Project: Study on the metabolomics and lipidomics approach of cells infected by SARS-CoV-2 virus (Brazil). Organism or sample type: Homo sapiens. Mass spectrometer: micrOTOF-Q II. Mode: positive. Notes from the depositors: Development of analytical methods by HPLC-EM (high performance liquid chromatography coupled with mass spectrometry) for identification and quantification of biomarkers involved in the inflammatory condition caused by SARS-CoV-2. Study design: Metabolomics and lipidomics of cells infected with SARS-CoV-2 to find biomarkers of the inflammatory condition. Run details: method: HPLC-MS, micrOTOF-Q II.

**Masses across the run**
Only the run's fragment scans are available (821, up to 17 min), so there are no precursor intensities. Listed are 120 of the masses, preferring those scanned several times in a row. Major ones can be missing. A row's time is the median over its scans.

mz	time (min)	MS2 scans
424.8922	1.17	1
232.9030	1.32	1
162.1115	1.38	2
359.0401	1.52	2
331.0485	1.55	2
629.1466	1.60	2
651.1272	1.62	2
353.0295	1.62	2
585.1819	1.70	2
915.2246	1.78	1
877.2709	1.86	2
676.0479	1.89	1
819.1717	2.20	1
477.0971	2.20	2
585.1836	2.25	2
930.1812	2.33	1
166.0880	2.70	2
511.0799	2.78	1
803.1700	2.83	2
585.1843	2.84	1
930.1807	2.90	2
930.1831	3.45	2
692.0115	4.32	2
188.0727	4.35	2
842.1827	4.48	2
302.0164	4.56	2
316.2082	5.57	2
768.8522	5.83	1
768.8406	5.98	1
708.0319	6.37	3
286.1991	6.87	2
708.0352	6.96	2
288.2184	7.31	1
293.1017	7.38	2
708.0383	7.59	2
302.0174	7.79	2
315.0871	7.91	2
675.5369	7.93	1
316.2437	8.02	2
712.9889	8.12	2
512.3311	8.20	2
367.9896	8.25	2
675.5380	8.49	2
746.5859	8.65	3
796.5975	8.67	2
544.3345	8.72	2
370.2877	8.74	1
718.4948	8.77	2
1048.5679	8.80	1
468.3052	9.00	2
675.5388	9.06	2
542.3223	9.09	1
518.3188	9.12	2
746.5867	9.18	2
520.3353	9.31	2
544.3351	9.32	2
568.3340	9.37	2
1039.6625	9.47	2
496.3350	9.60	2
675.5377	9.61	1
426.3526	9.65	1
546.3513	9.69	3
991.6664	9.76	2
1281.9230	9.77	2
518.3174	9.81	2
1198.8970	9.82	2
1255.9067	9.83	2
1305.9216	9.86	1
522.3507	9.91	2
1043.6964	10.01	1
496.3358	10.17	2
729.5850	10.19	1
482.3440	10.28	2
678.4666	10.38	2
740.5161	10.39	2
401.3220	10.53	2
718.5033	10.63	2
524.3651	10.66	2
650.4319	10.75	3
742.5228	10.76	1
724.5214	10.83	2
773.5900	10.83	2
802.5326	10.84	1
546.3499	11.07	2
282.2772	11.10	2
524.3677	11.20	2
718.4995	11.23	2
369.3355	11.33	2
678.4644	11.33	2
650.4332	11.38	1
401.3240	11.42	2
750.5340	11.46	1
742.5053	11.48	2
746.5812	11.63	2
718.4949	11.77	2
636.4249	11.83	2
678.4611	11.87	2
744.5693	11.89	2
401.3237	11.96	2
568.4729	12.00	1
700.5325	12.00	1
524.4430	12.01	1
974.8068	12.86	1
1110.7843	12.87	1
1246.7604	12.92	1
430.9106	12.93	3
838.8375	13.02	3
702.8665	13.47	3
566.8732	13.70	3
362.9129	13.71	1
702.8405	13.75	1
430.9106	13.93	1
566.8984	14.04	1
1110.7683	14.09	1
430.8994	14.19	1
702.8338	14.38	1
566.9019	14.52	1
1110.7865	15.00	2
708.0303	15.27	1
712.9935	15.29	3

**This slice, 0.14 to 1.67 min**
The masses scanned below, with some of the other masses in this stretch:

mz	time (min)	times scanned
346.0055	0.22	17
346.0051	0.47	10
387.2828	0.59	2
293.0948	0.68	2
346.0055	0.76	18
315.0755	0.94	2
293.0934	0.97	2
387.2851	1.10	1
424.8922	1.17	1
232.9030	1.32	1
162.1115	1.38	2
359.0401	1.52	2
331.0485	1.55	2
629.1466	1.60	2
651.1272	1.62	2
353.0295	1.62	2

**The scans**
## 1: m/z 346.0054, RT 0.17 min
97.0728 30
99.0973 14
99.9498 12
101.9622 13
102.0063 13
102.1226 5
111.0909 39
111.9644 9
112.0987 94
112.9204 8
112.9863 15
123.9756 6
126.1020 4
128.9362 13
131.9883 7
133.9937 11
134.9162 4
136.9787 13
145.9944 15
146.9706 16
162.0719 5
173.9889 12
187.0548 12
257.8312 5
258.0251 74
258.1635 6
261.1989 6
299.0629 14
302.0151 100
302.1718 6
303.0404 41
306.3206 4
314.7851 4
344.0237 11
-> Precursor loses CO2 to 302.0151. Low-mass fragments fit 111.0909 C6H11N2+. No confident formula. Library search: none.

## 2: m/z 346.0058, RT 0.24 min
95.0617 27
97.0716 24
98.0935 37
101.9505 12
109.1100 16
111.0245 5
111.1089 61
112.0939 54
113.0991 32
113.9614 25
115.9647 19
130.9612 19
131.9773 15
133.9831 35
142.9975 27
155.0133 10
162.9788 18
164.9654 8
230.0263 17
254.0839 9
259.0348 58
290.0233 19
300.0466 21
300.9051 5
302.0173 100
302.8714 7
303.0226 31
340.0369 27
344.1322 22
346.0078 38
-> Precursor loses CO2 to 302.0173. Low-mass fragments fit 142.9975 C5H3O5+. No confident formula. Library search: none.

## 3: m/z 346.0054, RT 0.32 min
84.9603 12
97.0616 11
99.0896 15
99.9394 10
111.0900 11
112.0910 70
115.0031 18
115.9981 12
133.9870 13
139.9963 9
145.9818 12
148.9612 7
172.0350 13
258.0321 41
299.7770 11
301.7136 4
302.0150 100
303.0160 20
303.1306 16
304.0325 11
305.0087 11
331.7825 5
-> Precursor loses CO2 to 302.0150. Low-mass fragments fit 115.0031 C4H3O4+. No confident formula. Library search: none.

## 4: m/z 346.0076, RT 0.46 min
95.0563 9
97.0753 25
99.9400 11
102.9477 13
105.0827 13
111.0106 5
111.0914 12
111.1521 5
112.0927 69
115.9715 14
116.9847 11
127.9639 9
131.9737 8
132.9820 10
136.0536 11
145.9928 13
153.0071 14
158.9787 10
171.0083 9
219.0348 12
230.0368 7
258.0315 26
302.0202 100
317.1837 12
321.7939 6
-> Precursor loses CO2 to 302.0202. Low-mass fragments fit 111.0914 C6H11N2+, 97.0753 C5H9N2+. No confident formula. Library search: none.

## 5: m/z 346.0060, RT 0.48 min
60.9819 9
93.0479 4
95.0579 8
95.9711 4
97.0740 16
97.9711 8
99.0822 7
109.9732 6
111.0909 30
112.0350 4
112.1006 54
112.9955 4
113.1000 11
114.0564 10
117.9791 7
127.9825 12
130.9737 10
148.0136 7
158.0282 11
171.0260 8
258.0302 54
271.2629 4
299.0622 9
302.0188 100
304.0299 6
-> Precursor loses CO2 to 302.0188. Low-mass fragments fit 111.0909 C6H11N2+. No confident formula. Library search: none.

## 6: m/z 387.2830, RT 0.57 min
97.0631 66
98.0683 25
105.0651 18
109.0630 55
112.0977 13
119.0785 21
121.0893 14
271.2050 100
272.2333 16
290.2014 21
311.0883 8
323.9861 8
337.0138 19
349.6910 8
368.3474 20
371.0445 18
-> Tentatively testosterone 4-methylvalerate, CC(C)CCC(=O)OC1CCC2C3CCC4=CC(=O)CCC4(C)C3CCC12C or a related isomer (C25H38O3, [M+H]+). A better scan would help confirm this.
Candidates for C25H38O3 [M+H]+, with the chance of each:
- testosterone 4-methylvalerate, CC(C)CCC(=O)OC1CCC2C3CCC4=CC(=O)CCC4(C)C3CCC12C: 0.35
- Testosterone caproate, CCCCCC(=O)OC1CCC2C3CCC4=CC(=O)CCC4(C)C3CCC12C: 0.13
- CC(C)(C)CC(=O)OC1CCC2C3CCC4=CC(=O)CCC4(C)C3CCC12C: 0.07
- CC12CCC(=O)C=C1CCC1C2CCC2(C)C(CCCCCC(=O)O)CCC12: 0.03
- CC(CCCC(=O)O)C1CCC2C3CCC4=CC(=O)CCC4(C)C3CCC12C: 0.03
- other: 0.39
Assigned peaks:
- 97.0631 C6H9O+
- 109.0630 C7H9O+
- 271.2050 C19H27O+ (loss of C6H12O2)
- 290.2014 C22H26+•

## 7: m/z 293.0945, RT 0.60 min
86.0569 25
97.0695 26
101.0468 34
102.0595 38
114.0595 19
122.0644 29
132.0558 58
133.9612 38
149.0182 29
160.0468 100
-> C10H17N2O8+; most likely C10H16N2O8 as [M+H]+. No structure assigned. A better scan would help confirm this.
Assigned peaks:
- 132.0558 C9H8O+•
- 149.0182 C3H5N2O5+ (loss of C7H12O3)

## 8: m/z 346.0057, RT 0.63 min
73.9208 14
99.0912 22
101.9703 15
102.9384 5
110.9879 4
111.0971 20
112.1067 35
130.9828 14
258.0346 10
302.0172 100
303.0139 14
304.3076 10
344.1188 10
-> Precursor loses CO2 to 302.0172. Low-mass fragments fit 99.0912 C5H11N2+. No confident formula. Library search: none.

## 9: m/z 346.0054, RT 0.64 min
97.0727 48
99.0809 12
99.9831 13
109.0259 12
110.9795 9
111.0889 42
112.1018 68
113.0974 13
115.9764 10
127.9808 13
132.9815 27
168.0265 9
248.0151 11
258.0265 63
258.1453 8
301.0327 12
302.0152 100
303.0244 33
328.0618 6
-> Precursor loses CO2 to 302.0152. Low-mass fragments fit 99.0809 C6H11O+. No confident formula. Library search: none.

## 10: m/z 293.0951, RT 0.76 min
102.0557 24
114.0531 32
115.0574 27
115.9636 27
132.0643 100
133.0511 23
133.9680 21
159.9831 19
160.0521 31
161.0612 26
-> Ion formula C10H17N2O8+; adduct and structure open. A better scan would help confirm this.

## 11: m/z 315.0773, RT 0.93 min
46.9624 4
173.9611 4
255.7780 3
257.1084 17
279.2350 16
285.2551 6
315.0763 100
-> Ion formula C10H16N2NaO8+; adduct and structure open. This ion alone may not settle the call.

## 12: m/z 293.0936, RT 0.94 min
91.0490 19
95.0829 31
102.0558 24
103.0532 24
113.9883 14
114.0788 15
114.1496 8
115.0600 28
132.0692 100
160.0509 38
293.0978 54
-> Ion formula C10H17N2O8+; adduct and structure open. A better scan would help confirm this.

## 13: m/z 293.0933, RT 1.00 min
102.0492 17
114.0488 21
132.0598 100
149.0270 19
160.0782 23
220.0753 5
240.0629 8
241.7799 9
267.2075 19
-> C10H17N2O8+; most likely C10H16N2O8 as [M+H]+. No structure assigned. Much of the strong signal is not assigned to this ion.

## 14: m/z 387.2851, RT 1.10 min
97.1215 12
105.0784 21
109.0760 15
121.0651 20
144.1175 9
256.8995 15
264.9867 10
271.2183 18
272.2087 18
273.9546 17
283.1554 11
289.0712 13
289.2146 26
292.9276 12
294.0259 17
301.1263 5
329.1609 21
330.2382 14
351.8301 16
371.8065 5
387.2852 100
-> Ion formula probably C25H39O3+. A better scan would help confirm this. Much of the strong signal is not assigned to this ion.

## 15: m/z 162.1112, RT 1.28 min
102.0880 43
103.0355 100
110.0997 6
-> Ion formula C7H16NO3+; adduct and structure open. Much of the strong signal is not assigned to this ion.

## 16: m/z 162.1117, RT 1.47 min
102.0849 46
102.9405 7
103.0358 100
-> Ion formula probably C7H16NO3+. Much of the strong signal is not assigned to this ion.

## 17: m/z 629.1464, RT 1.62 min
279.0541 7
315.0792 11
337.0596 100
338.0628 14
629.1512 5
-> Tentative formulas, best first: C30H29O15+, score 0.42. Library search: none.

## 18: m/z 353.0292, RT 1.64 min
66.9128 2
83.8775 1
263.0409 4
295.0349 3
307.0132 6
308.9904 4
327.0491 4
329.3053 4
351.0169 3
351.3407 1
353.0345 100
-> Tentative formulas, best first: C15H18BrN2OS+, score 0.09. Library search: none.

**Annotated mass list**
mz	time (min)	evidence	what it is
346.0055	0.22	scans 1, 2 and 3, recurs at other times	unassigned (perhaps background, or a peak's tail)
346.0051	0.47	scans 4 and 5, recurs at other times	unassigned (perhaps background, or a peak's tail)
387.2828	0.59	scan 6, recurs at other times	tentatively testosterone 4-methylvalerate or an isomer, C25H38O3 [M+H]+ (perhaps background, or a peak's tail)
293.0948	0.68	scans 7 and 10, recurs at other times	probably C10H16N2O8 [M+H]+ (perhaps background, or a peak's tail)
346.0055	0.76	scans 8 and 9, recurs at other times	unassigned (perhaps background, or a peak's tail)
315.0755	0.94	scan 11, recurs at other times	probably C10H16N2NaO8+ (perhaps background, or a peak's tail)
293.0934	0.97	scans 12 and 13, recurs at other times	probably C10H16N2O8 [M+H]+ (the spectrum may be mixed) (perhaps background, or a peak's tail)
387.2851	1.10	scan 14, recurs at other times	tentatively C25H39O3+ (the spectrum may be mixed) (perhaps background, or a peak's tail)
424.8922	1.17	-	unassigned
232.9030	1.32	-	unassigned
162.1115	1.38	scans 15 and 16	probably C7H16NO3+ (the spectrum may be mixed)
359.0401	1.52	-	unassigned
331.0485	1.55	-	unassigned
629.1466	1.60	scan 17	unassigned
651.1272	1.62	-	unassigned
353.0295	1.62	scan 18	unassigned